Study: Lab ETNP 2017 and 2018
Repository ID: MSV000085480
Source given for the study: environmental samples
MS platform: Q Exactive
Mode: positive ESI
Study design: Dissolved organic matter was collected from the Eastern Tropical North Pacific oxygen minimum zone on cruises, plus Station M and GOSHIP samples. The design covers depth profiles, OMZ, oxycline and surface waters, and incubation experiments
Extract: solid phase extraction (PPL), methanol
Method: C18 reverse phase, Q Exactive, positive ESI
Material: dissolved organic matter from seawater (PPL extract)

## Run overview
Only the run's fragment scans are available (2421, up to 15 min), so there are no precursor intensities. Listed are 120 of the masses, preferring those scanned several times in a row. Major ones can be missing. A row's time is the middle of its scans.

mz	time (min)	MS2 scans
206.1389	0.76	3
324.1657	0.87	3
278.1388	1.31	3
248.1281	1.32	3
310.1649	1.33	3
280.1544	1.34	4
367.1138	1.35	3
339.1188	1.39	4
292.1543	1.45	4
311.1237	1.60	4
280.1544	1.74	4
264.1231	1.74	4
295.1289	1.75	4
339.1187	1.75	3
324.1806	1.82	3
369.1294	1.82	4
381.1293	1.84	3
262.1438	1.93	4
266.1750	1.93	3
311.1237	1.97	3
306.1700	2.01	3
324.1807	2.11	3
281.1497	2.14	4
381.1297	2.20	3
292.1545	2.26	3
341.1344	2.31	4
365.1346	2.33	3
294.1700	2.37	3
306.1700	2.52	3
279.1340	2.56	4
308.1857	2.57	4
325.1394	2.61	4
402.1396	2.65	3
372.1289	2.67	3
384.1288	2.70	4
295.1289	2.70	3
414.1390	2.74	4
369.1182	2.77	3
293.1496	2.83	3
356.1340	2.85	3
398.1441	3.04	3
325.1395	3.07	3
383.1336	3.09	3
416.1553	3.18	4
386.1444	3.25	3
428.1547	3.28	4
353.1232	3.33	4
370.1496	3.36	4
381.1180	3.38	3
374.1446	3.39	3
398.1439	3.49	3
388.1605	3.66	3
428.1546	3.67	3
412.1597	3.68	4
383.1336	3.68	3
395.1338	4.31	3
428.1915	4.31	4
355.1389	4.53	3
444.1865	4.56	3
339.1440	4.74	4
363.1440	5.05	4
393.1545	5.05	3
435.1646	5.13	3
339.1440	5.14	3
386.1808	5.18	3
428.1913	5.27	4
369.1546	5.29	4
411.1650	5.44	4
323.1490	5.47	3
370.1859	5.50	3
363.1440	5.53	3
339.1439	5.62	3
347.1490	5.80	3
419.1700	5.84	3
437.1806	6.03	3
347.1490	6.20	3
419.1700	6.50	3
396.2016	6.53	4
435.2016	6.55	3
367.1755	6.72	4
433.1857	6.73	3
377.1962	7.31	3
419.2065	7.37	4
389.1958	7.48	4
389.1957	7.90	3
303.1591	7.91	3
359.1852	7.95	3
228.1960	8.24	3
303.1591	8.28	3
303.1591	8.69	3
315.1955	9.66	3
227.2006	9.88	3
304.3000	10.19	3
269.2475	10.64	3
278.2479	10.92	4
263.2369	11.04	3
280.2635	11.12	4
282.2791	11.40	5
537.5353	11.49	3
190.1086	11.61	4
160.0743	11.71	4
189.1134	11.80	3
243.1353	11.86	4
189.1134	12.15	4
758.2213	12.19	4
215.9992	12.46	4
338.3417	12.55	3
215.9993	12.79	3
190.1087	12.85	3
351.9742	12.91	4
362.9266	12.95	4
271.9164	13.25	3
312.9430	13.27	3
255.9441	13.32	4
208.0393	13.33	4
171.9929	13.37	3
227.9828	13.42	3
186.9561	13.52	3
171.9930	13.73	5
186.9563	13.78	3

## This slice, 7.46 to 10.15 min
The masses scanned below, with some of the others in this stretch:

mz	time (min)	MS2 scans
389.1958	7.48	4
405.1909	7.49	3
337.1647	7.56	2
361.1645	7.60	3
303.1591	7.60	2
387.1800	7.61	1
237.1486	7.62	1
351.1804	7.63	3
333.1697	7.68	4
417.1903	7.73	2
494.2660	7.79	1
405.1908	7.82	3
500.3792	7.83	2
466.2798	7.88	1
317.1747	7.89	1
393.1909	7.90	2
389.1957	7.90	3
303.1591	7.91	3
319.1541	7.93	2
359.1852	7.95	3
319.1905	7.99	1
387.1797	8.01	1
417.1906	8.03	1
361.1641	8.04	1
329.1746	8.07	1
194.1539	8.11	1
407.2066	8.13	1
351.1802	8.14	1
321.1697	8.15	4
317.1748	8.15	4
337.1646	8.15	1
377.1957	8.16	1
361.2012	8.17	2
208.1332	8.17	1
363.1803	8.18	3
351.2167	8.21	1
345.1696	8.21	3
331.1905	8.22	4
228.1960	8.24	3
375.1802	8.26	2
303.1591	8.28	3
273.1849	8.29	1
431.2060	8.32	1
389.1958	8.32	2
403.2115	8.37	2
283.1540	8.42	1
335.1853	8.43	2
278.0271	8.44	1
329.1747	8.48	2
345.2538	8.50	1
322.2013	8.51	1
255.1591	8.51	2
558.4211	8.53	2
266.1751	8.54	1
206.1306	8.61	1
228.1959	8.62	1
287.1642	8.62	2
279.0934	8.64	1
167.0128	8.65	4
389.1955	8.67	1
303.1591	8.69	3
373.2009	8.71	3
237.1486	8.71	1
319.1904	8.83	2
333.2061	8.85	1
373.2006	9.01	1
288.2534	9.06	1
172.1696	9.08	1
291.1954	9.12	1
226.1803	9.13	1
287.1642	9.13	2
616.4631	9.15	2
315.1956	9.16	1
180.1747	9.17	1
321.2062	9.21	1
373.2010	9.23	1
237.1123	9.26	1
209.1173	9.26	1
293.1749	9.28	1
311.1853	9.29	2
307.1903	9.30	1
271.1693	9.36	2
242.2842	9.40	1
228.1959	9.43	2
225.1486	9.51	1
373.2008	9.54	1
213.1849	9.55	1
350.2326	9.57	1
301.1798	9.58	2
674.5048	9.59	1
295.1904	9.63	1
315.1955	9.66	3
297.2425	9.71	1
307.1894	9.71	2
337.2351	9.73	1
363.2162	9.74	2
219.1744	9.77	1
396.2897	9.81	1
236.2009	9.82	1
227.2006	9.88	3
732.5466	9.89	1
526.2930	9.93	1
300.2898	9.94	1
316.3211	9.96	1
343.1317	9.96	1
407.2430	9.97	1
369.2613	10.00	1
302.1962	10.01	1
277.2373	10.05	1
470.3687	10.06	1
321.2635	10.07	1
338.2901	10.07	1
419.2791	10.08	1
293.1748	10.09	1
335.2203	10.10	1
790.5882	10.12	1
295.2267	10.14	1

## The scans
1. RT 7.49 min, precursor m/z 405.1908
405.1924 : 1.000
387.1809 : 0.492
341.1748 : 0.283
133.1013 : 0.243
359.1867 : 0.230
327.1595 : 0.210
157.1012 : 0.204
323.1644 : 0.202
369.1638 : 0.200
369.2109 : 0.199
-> Ion C22H29O7+, likely [M+H]+ of C22H28O7; structure open.
Peak assignments:
405.1924 = precursor
387.1809 = C22H27O6+ (H2O lost)
341.1748 = C21H25O4+ (CH2O2 + H2O lost)
327.1595 = C20H23O4+ (C2H6O3 lost)
323.1644 = C21H23O3+
157.1012 = C12H13+
133.1013 = C10H13+
Ranked candidates for C22H28O7 [M+H]+:
Scytalidic-acid, CCCCCC1CC2=C(CC(O)(CCCC)CC3=C1C(=O)OC3=O)C(=O)OC2=O 19%
CC1C(=O)OC2CC34C5OC(=O)C3(OC3OC(=O)C(C)C34C(C(C)(C)C)C5C)C21 5%
5-hydroxy-deoxyscytalidin, CCCCCC1CC2=C(C(=O)OC2=O)C(O)C(CCCC)CC2=C1C(=O)OC2=O 3%
CCCCCC1(O)CC2=C(CC(CCCC)CC3=C1C(=O)OC3=O)C(=O)OC2=O 3%
not listed 70%

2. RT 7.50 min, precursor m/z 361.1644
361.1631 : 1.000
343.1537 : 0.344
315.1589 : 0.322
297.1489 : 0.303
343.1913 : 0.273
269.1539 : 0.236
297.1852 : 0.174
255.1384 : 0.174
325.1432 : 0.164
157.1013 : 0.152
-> The ion is C20H25O6+.
Peak assignments:
361.1631 = precursor
343.1537 = C20H23O5+ (H2O lost)
325.1432 = C20H21O4+ (2 H2O lost)
315.1589 = C19H23O4+ (CH2O2 lost)
297.1489 = C19H21O3+ (CH2O2 + H2O lost)
269.1539 = C18H21O2+ (C2H4O4 lost)
255.1384 = C17H19O2+
157.1013 = C12H13+

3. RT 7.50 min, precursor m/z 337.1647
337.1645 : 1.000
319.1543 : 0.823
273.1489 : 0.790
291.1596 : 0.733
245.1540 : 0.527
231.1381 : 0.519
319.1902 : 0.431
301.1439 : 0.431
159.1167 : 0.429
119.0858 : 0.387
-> Ion C18H25O6+, likely [M+H]+ of C18H24O6; structure open.
Peak assignments:
337.1645 = precursor
319.1543 = C18H23O5+ (H2O lost)
301.1439 = C18H21O4+ (2 H2O lost)
291.1596 = C17H23O4+ (CH2O2 lost)
273.1489 = C17H21O3+ (CH2O2 + H2O lost)
245.1540 = C16H21O2+ (C2H4O4 lost)
231.1381 = C15H19O2+
159.1167 = C12H15+
119.0858 = C9H11+

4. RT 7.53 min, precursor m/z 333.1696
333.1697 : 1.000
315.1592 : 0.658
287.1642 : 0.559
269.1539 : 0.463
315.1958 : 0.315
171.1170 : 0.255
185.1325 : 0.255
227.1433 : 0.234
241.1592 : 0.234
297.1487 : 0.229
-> The ion is C19H25O5+.
Peak assignments:
333.1697 = precursor
315.1592 = C19H23O4+ (H2O lost)
297.1487 = C19H21O3+ (2 H2O lost)
287.1642 = C18H23O3+ (CH2O2 lost)
269.1539 = C18H21O2+ (CH2O2 + H2O lost)
241.1592 = C17H21O+ (C2H4O4 lost)
227.1433 = C16H19O+
185.1325 = C14H17+
171.1170 = C13H15+

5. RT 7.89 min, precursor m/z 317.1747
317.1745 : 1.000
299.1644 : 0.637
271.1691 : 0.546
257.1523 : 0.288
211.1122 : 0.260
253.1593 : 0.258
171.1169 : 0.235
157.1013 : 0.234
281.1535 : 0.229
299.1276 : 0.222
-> Ion C19H25O4+, likely [M+H]+ of C19H24O4; structure open.
Peak assignments:
317.1745 = precursor
299.1644 = C19H23O3+ (H2O lost)
281.1535 = C19H21O2+ (2 H2O lost)
271.1691 = C18H23O2+ (CH2O2 lost)
253.1593 = C18H21O+ (CH2O2 + H2O lost)
211.1122 = C15H15O+
171.1169 = C13H15+
157.1013 = C12H13+

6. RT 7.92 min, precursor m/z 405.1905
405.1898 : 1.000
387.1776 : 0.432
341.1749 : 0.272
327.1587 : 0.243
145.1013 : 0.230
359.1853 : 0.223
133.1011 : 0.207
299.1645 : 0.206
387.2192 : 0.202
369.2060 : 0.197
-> Ion C22H29O7+, likely [M+H]+ of C22H28O7; structure open.
Peak assignments:
405.1898 = precursor
359.1853 = C21H27O5+ (CH2O2 lost)
341.1749 = C21H25O4+ (CH2O2 + H2O lost)
327.1587 = C20H23O4+ (C2H6O3 lost)
299.1645 = C19H23O3+
145.1013 = C11H13+
133.1011 = C10H13+

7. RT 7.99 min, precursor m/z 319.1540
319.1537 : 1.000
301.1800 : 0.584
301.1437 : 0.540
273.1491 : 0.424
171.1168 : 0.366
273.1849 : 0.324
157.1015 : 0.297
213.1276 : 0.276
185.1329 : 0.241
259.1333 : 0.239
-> The ion is C18H23O5+.
Peak assignments:
319.1537 = precursor
301.1437 = C18H21O4+ (H2O lost)
273.1491 = C17H21O3+ (CH2O2 lost)
259.1333 = C16H19O3+ (C2H4O2 lost)
213.1276 = C15H17O+
185.1329 = C14H17+
171.1168 = C13H15+
157.1015 = C12H13+

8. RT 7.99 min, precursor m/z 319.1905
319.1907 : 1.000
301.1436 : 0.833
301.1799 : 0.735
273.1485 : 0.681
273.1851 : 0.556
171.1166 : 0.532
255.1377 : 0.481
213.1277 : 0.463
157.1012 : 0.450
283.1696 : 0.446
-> The ion is C19H27O4+.
Peak assignments:
319.1907 = precursor
301.1799 = C19H25O3+ (H2O lost)
283.1696 = C19H23O2+ (2 H2O lost)
273.1851 = C18H25O2+ (CH2O2 lost)
273.1485 = C17H21O3+ (C2H6O lost)
255.1377 = C17H19O2+
213.1277 = C15H17O+
171.1166 = C13H15+
157.1012 = C12H13+

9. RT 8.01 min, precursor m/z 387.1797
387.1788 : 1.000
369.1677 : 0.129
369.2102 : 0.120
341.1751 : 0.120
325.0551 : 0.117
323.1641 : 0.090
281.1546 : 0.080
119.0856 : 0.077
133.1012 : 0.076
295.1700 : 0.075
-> The ion is C22H27O6+. This scan alone may not settle the call.
Peak assignments:
387.1788 = precursor
341.1751 = C21H25O4+ (CH2O2 lost)
323.1641 = C21H23O3+ (CH2O2 + H2O lost)
295.1700 = C20H23O2+ (C2H4O4 lost)
281.1546 = C19H21O2+
133.1012 = C10H13+
119.0856 = C9H11+

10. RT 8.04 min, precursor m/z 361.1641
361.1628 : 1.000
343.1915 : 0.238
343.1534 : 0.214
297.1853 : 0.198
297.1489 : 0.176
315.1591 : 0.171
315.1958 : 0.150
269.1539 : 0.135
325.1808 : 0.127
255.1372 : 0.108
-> The ion is C20H25O6+.
Peak assignments:
361.1628 = precursor
343.1534 = C20H23O5+ (H2O lost)
315.1591 = C19H23O4+ (CH2O2 lost)
297.1489 = C19H21O3+ (CH2O2 + H2O lost)
269.1539 = C18H21O2+ (C2H4O4 lost)
255.1372 = C17H19O2+

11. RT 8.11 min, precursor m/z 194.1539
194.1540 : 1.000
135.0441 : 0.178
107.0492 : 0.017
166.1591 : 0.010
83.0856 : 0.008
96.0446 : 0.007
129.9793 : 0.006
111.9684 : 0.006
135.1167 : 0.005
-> Tentative composition C12H20NO+.

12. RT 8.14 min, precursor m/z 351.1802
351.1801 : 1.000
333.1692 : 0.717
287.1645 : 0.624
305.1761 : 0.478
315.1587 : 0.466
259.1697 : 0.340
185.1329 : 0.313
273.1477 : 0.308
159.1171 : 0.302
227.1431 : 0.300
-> Ion C19H27O6+, likely [M+H]+ of C19H26O6; structure open.
Peak assignments:
351.1801 = precursor
333.1692 = C19H25O5+ (H2O lost)
315.1587 = C19H23O4+ (2 H2O lost)
287.1645 = C18H23O3+ (CH2O2 + H2O lost)
273.1477 = C17H21O3+ (C2H6O3 lost)
259.1697 = C17H23O2+ (C2H4O4 lost)
227.1431 = C16H19O+
185.1329 = C14H17+
159.1171 = C12H15+

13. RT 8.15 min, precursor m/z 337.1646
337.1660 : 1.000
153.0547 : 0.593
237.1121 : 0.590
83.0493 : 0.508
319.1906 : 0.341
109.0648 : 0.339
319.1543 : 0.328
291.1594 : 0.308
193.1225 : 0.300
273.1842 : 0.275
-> Ion C18H25O6+, likely [M+H]+ of C18H24O6; structure open.
Peak assignments:
337.1660 = precursor
319.1543 = C18H23O5+ (H2O lost)
291.1594 = C17H23O4+ (CH2O2 lost)
237.1121 = C13H17O4+
193.1225 = C12H17O2+
153.0547 = C8H9O3+
109.0648 = C7H9O+
83.0493 = C5H7O+

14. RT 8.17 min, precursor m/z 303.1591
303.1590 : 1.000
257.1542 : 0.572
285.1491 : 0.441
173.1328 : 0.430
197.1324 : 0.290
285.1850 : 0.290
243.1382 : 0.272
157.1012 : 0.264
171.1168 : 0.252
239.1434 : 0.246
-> The ion is C18H23O4+.
Peak assignments:
303.1590 = precursor
285.1491 = C18H21O3+ (H2O lost)
257.1542 = C17H21O2+ (CH2O2 lost)
243.1382 = C16H19O2+ (C2H4O2 lost)
239.1434 = C17H19O+ (CH2O2 + H2O lost)
197.1324 = C15H17+
173.1328 = C13H17+
171.1168 = C13H15+
157.1012 = C12H13+

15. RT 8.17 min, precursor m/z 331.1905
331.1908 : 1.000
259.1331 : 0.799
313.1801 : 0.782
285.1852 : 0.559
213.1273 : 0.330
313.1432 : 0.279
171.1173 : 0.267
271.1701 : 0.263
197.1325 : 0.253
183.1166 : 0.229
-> The ion is C20H27O4+.
Peak assignments:
331.1908 = precursor
313.1801 = C20H25O3+ (H2O lost)
285.1852 = C19H25O2+ (CH2O2 lost)
271.1701 = C18H23O2+ (C2H4O2 lost)
259.1331 = C16H19O3+ (C4H8O lost)
213.1273 = C15H17O+
197.1325 = C15H17+
183.1166 = C14H15+
171.1173 = C13H15+

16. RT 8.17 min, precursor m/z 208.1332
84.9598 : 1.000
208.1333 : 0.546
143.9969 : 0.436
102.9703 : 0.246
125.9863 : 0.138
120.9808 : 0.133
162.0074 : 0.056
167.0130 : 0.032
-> Tentative composition C12H18NO2+. Much of the strong signal is not assigned to this ion.

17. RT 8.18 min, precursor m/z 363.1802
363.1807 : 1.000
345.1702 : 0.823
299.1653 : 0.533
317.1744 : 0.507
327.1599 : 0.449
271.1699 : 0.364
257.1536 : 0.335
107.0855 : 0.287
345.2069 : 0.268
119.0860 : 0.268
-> Ion C20H27O6+, likely [M+H]+ of C20H26O6; structure open.
Peak assignments:
363.1807 = precursor
345.1702 = C20H25O5+ (H2O lost)
327.1599 = C20H23O4+ (2 H2O lost)
317.1744 = C19H25O4+ (CH2O2 lost)
271.1699 = C18H23O2+ (C2H4O4 lost)
257.1536 = C17H21O2+
119.0860 = C9H11+
107.0855 = C8H11+

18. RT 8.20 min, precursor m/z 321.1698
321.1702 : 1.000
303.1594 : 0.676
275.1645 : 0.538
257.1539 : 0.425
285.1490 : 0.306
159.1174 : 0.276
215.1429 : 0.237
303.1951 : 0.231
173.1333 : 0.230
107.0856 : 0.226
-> Ion C18H25O5+, likely [M+H]+ of C18H24O5; structure open.
Peak assignments:
321.1702 = precursor
303.1594 = C18H23O4+ (H2O lost)
285.1490 = C18H21O3+ (2 H2O lost)
275.1645 = C17H23O3+ (CH2O2 lost)
257.1539 = C17H21O2+ (CH2O2 + H2O lost)
215.1429 = C15H19O+
173.1333 = C13H17+
159.1174 = C12H15+
107.0856 = C8H11+

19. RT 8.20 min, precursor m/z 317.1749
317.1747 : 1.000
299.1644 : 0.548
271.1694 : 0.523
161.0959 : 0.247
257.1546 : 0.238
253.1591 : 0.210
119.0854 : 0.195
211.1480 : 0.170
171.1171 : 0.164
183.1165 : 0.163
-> The ion is C19H25O4+.
Peak assignments:
317.1747 = precursor
299.1644 = C19H23O3+ (H2O lost)
271.1694 = C18H23O2+ (CH2O2 lost)
257.1546 = C17H21O2+ (C2H4O2 lost)
253.1591 = C18H21O+ (CH2O2 + H2O lost)
211.1480 = C16H19+
183.1165 = C14H15+
171.1171 = C13H15+
161.0959 = C11H13O+
119.0854 = C9H11+

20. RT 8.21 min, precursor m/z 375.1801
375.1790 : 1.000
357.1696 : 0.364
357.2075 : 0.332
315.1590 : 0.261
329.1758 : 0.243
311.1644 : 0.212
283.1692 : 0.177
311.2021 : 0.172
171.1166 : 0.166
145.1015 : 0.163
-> The ion is C21H27O6+.
Peak assignments:
375.1790 = precursor
357.1696 = C21H25O5+ (H2O lost)
329.1758 = C20H25O4+ (CH2O2 lost)
315.1590 = C19H23O4+ (C2H4O2 lost)
311.1644 = C20H23O3+ (CH2O2 + H2O lost)
283.1692 = C19H23O2+ (C2H4O4 lost)
171.1166 = C13H15+
145.1015 = C11H13+

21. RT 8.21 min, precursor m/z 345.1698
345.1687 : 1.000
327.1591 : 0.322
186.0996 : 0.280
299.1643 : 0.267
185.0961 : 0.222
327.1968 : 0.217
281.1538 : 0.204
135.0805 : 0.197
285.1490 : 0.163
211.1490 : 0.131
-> The ion is C20H25O5+.
Peak assignments:
345.1687 = precursor
327.1591 = C20H23O4+ (H2O lost)
299.1643 = C19H23O3+ (CH2O2 lost)
285.1490 = C18H21O3+ (C2H4O2 lost)
281.1538 = C19H21O2+ (CH2O2 + H2O lost)
211.1490 = C16H19+
185.0961 = C13H13O+
135.0805 = C9H11O+

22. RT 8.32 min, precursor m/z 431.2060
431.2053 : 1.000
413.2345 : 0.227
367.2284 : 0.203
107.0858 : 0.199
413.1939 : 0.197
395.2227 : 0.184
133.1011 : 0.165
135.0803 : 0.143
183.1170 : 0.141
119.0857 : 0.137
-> Tentative composition C24H31O7+.
Peak assignments:
431.2053 = precursor
183.1170 = C14H15+
135.0803 = C9H11O+
133.1011 = C10H13+
119.0857 = C9H11+
107.0858 = C8H11+

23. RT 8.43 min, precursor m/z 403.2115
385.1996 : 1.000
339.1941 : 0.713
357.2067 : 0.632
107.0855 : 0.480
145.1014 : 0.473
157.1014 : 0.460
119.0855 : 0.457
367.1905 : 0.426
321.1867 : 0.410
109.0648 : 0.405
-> Mass differences fit 2 H2O to 367.1905, CH2O2 to 357.2067. Small ions: 157.1014 C12H13+, 145.1014 C11H13+, 119.0855 C9H11+, 109.0648 C7H9O+, 107.0855 C8H11+.

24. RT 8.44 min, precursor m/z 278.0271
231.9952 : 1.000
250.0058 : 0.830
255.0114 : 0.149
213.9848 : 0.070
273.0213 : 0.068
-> Likely metal adduct ion.

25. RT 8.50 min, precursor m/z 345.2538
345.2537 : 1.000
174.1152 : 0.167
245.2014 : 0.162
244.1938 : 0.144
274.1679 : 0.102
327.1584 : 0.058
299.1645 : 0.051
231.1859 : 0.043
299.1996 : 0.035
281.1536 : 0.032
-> Ion C21H33N2O2+, likely [M+H]+ of C21H32N2O2; structure open. This scan alone may not settle the call.
Peak assignments:
345.2537 = precursor
274.1679 = C16H22N2O2+•
245.2014 = C16H25N2+
244.1938 = C16H24N2+•
231.1859 = C15H23N2+
174.1152 = C11H14N2+•

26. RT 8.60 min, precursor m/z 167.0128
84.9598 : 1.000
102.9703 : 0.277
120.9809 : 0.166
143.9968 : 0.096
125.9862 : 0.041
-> Likely inorganic or metal-containing ion.

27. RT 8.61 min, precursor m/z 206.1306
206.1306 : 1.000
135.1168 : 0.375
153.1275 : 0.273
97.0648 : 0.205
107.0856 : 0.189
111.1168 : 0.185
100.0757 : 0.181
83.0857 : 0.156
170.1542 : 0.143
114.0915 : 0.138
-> Tentative composition C10H21ClNO+.
Peak assignments:
206.1306 = precursor
170.1542 = C10H20NO+ (HCl lost)
114.0915 = C6H12NO+ (C4H9Cl lost)
111.1168 = C8H15+ (C2H6ClNO lost)
107.0856 = C8H11+
100.0757 = C5H10NO+
97.0648 = C6H9O+
83.0857 = C6H11+

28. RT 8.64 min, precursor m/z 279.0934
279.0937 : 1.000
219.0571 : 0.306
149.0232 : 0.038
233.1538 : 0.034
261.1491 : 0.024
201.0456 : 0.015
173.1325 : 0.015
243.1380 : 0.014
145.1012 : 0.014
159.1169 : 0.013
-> The ion is C18H16OP+.

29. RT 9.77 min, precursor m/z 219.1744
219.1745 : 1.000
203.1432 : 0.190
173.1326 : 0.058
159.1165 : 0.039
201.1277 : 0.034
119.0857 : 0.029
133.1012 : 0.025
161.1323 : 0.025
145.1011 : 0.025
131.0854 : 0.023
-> The ion is C15H23O+.
Peak assignments:
219.1745 = precursor
203.1432 = C14H19O+ (CH4 lost)
173.1326 = C13H17+ (C2H6O lost)
161.1323 = C12H17+ (C3H6O lost)
159.1165 = C12H15+ (C3H8O lost)
145.1011 = C11H13+ (C4H10O lost)
133.1012 = C10H13+ (C5H10O lost)
131.0854 = C10H11+ (C5H12O lost)
119.0857 = C9H11+

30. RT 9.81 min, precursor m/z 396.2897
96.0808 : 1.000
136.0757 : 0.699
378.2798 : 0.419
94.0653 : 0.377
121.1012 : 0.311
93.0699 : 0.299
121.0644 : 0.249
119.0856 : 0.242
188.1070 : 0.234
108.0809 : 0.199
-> The ion is C26H38NO2+.
Peak assignments:
378.2798 = C26H36NO+ (H2O lost)
188.1070 = C12H14NO+
136.0757 = C8H10NO+
121.1012 = C9H13+
121.0644 = C8H9O+
119.0856 = C9H11+
108.0809 = C7H10N+
96.0808 = C6H10N+
94.0653 = C6H8N+
93.0699 = C7H9+

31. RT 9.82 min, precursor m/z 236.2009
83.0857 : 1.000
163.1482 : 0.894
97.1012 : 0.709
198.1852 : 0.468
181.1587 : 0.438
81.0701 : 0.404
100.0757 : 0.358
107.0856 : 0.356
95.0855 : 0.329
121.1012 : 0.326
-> The ion is C15H26NO+.
Peak assignments:
198.1852 = C12H24NO+ (C3H2 lost)
181.1587 = C12H21O+ (C3H5N lost)
163.1482 = C12H19+ (C3H7NO lost)
121.1012 = C9H13+
107.0856 = C8H11+
100.0757 = C5H10NO+
97.1012 = C7H13+
95.0855 = C7H11+
83.0857 = C6H11+
81.0701 = C6H9+

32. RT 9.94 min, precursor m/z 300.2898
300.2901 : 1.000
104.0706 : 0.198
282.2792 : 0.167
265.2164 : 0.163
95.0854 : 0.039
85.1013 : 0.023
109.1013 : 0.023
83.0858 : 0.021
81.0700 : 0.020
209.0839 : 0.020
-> Ion C18H38NO2+, likely [M+H]+ of C18H37NO2; structure open.
Peak assignments:
300.2901 = precursor
282.2792 = C18H36NO+ (H2O lost)
109.1013 = C8H13+
104.0706 = C4H10NO2+
95.0854 = C7H11+
85.1013 = C6H13+
83.0858 = C6H11+
81.0700 = C6H9+

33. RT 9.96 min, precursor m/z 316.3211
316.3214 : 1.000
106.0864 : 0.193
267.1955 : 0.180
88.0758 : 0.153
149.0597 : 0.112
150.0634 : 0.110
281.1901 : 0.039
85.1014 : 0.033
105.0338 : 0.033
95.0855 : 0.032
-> The ion is C19H42NO2+.

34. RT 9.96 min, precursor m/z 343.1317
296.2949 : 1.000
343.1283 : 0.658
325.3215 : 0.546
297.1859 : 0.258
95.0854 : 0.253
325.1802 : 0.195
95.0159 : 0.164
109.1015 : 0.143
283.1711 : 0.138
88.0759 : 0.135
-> Small ions: 109.1015 C8H13+, 95.0854 C7H11+, 88.0759 C4H10NO+.

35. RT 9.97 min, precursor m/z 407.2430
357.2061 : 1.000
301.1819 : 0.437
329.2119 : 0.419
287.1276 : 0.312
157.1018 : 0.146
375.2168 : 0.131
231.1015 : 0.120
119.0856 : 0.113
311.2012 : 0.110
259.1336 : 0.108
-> Ion C23H35O6+, likely [M+H]+ of C23H34O6; structure open.
Peak assignments:
375.2168 = C22H31O5+ (CH4O lost)
357.2061 = C22H29O4+
329.2119 = C21H29O3+ (C2H6O3 lost)
311.2012 = C21H27O2+
259.1336 = C16H19O3+
231.1015 = C14H15O3+
157.1018 = C12H13+
119.0856 = C9H11+

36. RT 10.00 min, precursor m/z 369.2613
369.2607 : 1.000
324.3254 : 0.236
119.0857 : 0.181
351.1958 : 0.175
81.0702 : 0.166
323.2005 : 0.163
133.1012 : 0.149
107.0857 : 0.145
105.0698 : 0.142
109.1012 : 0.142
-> Ion C19H38NaO5+, likely [M+Na]+ of C19H38O5; structure open. Likely class: Fatty Acyls. Another ion of the same compound would help confirm this.
Peak assignments:
369.2607 = precursor
133.1012 = C10H13+
119.0857 = C9H11+
109.1012 = C8H13+
107.0857 = C8H11+
105.0698 = C8H9+
81.0702 = C6H9+

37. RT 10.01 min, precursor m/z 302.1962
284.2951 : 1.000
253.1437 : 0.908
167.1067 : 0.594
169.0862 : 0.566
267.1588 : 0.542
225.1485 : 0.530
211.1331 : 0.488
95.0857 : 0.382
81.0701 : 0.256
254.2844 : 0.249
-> Ion C15H28NO5+, likely [M+NH4]+ of C15H24O5; structure open.
Peak assignments:
267.1588 = C15H23O4+ (H2O + NH3 lost)
253.1437 = C14H21O4+
225.1485 = C13H21O3+ (C2H7NO2 lost)
211.1331 = C12H19O3+ (C3H9NO2 lost)
169.0862 = C9H13O3+
167.1067 = C10H15O2+
95.0857 = C7H11+
81.0701 = C6H9+

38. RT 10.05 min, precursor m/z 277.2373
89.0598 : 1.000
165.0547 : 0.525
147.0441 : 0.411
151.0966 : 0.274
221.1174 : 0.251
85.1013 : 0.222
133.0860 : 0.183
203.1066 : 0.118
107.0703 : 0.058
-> [M+H]+ of C15H32O4; a weak lead is 2-[2-(2-nonoxyethoxy)ethoxy]ethanol, CCCCCCCCCOCCOCCOCCO or something close to it.
Peak assignments:
151.0966 = C6H15O4+
107.0703 = C4H11O3+
85.1013 = C6H13+
Ranked candidates for C15H32O4 [M+H]+:
2-[2-(2-nonoxyethoxy)ethoxy]ethanol, CCCCCCCCCOCCOCCOCCO 42%
2-[2-[2-(3-methyloctoxy)ethoxy]ethoxy]ethanol, CCCCCC(C)CCOCCOCCOCCO 3%
not listed 55%

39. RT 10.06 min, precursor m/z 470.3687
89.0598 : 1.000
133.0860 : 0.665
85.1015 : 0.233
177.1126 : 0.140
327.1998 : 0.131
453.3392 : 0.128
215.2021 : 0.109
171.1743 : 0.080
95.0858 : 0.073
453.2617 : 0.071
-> Tentatively CCCCCCCCCOCCOCCOCCOCCOCCOCCOCCO (C23H48O8, [M+NH4]+). Likely class: Organooxygen compounds.
Peak assignments:
177.1126 = C8H17O4+
171.1743 = C11H23O+
133.0860 = C6H13O3+
95.0858 = C7H11+
89.0598 = C4H9O2+
85.1015 = C6H13+
Ranked candidates for C23H48O8 [M+NH4]+:
CCCCCCCCCOCCOCCOCCOCCOCCOCCOCCO 61%
not listed 39%

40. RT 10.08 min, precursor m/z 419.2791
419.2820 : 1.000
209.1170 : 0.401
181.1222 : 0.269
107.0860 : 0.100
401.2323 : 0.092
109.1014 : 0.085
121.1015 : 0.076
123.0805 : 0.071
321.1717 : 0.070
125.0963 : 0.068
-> Tentative formulas, best first: C25H39O5+ 0.81. If right, neutral C25H38O5, [M+H]+. If C25H39O5+: assigned ions: 209.1170 C12H17O3+, 181.1222 C11H17O2+, 125.0963 C8H13O+, 123.0805 C8H11O+, 121.1015 C9H13+, 109.1014 C8H13+, 107.0860 C8H11+.

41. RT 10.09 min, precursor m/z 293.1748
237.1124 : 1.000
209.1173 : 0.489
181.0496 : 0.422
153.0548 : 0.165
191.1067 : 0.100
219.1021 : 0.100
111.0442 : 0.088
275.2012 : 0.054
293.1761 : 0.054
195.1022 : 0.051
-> Ion C17H25O4+, likely [M+H]+ of C17H24O4; structure open.
Peak assignments:
293.1761 = precursor
237.1124 = C13H17O4+ (C4H8 lost)
219.1021 = C13H15O3+ (C4H10O lost)
209.1173 = C12H17O3+ (C5H8O lost)
195.1022 = C11H15O3+ (C6H10O lost)
191.1067 = C12H15O2+
181.0496 = C9H9O4+
153.0548 = C8H9O3+
111.0442 = C6H7O2+

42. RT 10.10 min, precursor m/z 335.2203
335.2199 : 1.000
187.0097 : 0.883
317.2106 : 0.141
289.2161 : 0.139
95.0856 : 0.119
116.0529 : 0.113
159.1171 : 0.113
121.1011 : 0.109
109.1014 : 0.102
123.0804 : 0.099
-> Tentative composition C20H31O4+. This scan alone may not settle the call.
Peak assignments:
335.2199 = precursor
317.2106 = C20H29O3+ (H2O lost)
289.2161 = C19H29O2+ (CH2O2 lost)
159.1171 = C12H15+
123.0804 = C8H11O+
121.1011 = C9H13+
109.1014 = C8H13+
95.0856 = C7H11+

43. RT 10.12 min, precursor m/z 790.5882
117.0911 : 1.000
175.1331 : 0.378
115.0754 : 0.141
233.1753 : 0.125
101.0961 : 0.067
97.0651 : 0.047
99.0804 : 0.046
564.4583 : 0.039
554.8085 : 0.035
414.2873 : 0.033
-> Likely CC(O)COC(C)COC(C)COC(C)COC(C)COC(C)COC(C)COC(C)COC(C)COC(C)COC(C)COC(C)COC(C)CO (C39H80O14, [M+NH4]+).
Peak assignments:
233.1753 = C12H25O4+
175.1331 = C9H19O3+
117.0911 = C6H13O2+
115.0754 = C6H11O2+
101.0961 = C6H13O+
99.0804 = C6H11O+
97.0651 = C6H9O+
Ranked candidates for C39H80O14 [M+NH4]+:
CC(O)COC(C)COC(C)COC(C)COC(C)COC(C)COC(C)COC(C)COC(C)COC(C)COC(C)COC(C)COC(C)CO 75%
not listed 25%

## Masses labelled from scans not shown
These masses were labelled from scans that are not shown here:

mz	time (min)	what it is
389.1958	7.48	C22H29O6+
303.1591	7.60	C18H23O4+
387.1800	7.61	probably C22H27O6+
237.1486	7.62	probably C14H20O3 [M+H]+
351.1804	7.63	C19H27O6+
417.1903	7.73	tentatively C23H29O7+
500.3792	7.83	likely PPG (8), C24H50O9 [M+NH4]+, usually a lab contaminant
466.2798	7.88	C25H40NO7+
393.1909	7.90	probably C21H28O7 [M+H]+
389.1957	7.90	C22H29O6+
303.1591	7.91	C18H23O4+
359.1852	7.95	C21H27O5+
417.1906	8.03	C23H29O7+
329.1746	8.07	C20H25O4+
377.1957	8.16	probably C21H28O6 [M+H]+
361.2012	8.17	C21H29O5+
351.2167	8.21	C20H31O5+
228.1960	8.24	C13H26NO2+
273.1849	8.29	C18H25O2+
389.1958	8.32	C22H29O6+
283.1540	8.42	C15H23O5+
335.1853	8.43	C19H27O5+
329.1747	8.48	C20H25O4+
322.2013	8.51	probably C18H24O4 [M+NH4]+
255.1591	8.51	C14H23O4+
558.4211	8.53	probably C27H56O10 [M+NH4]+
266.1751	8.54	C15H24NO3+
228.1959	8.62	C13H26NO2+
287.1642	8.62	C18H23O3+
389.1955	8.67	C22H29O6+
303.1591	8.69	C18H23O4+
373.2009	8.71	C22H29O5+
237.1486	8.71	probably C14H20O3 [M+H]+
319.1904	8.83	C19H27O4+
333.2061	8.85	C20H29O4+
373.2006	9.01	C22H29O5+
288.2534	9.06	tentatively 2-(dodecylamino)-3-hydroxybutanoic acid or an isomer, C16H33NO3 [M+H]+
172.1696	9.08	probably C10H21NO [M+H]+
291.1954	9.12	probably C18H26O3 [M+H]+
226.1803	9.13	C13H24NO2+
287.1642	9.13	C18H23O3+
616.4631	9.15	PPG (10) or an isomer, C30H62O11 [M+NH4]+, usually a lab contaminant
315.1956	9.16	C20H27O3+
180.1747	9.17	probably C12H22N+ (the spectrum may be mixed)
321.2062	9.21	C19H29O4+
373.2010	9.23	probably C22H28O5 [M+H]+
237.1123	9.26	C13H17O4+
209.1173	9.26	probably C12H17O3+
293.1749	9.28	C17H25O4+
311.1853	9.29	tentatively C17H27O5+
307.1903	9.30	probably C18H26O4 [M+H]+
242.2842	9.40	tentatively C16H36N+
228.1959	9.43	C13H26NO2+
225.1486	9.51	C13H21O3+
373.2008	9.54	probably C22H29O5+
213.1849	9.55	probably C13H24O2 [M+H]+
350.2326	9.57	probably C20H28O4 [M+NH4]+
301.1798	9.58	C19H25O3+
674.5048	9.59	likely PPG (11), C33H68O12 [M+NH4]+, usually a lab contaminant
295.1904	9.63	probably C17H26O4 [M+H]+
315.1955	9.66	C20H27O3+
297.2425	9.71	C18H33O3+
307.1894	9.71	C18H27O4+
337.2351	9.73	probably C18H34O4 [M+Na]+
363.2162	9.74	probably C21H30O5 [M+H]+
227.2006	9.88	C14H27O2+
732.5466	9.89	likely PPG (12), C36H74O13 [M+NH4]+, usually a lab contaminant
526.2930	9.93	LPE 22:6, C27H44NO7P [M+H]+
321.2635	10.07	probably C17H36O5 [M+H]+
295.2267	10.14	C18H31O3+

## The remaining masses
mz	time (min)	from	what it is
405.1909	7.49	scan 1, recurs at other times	probably C22H28O7 [M+H]+ (perhaps background, or a peak's tail)
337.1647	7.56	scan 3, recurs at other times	probably C18H24O6 [M+H]+ (perhaps background, or a peak's tail)
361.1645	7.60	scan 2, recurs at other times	C20H25O6+ (perhaps background, or a peak's tail)
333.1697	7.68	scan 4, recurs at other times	C19H25O5+ (perhaps background, or a peak's tail)
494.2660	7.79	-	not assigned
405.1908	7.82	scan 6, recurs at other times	probably C22H28O7 [M+H]+ (perhaps background, or a peak's tail)
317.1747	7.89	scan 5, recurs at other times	probably C19H24O4 [M+H]+ (perhaps background, or a peak's tail)
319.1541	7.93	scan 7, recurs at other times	C18H23O5+ (perhaps background, or a peak's tail)
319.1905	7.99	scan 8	C19H27O4+
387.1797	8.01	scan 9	probably C22H27O6+
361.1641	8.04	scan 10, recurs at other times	C20H25O6+ (perhaps background, or a peak's tail)
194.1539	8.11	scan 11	tentatively C12H20NO+
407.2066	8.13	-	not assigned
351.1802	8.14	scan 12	probably C19H26O6 [M+H]+
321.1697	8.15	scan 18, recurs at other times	probably C18H24O5 [M+H]+ (perhaps background, or a peak's tail)
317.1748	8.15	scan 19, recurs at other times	C19H25O4+ (perhaps background, or a peak's tail)
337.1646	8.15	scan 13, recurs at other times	probably C18H24O6 [M+H]+ (perhaps background, or a peak's tail)
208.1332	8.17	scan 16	tentatively C12H18NO2+ (the spectrum may be mixed)
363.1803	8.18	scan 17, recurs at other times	probably C20H26O6 [M+H]+ (perhaps background, or a peak's tail)
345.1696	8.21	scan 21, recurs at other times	C20H25O5+ (perhaps background, or a peak's tail)
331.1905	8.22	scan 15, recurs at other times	C20H27O4+ (perhaps background, or a peak's tail)
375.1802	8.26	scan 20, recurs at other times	C21H27O6+ (perhaps background, or a peak's tail)
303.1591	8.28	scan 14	C18H23O4+
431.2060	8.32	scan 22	tentatively C24H31O7+
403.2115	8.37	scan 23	not assigned
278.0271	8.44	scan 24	probably a metal adduct ion
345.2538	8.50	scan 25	probably C21H32N2O2 [M+H]+
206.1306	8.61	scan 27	tentatively C10H21ClNO+
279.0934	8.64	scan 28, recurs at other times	probably C18H16OP+ (perhaps background, or a peak's tail)
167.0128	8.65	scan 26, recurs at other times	probably an inorganic or metal-containing ion (perhaps background, or a peak's tail)
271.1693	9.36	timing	probably [M+H-2H2O]+ of the molecule that gives 307.1903 (C18H26O4)
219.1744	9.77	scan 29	C15H23O+
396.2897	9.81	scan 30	C26H38NO2+
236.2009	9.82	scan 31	C15H26NO+
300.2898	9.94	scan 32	probably C18H37NO2 [M+H]+
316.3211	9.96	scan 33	probably C19H42NO2+
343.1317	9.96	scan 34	not assigned
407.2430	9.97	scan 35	probably C23H34O6 [M+H]+
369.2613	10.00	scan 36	probably C19H38O5 [M+Na]+
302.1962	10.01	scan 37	probably C15H24O5 [M+NH4]+
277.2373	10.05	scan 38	tentatively 2-[2-(2-nonoxyethoxy)ethoxy]ethanol or an isomer, C15H32O4 [M+H]+, usually a lab contaminant
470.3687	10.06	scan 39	tentatively CCCCCCCCCOCCOCCOCCOCCOCCOCCOCCO, C23H48O8 [M+NH4]+, usually a lab contaminant
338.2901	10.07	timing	probably [M+NH4]+ of the molecule that gives 321.2635 (C17H36O5)
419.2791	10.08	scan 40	not assigned
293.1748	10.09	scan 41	probably C17H24O4 [M+H]+
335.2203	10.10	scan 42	tentatively C20H31O4+
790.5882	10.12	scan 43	likely CC(O)COC(C)COC(C)COC(C)COC(C)COC(C)COC(C)COC(C)COC(C)COC(C)COC(C)COC(C)COC(C)CO, C39H80O14 [M+NH4]+, usually a lab contaminant

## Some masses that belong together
- At 9.30 min, 2 masses probably come from one molecule, C18H26O4: 307.1903 [M+H]+ and 271.1693 [M+H-2H2O]+.
- At 10.07 min, 2 masses probably come from one molecule, C17H36O5: 321.2635 [M+H]+ and 338.2901 [M+NH4]+.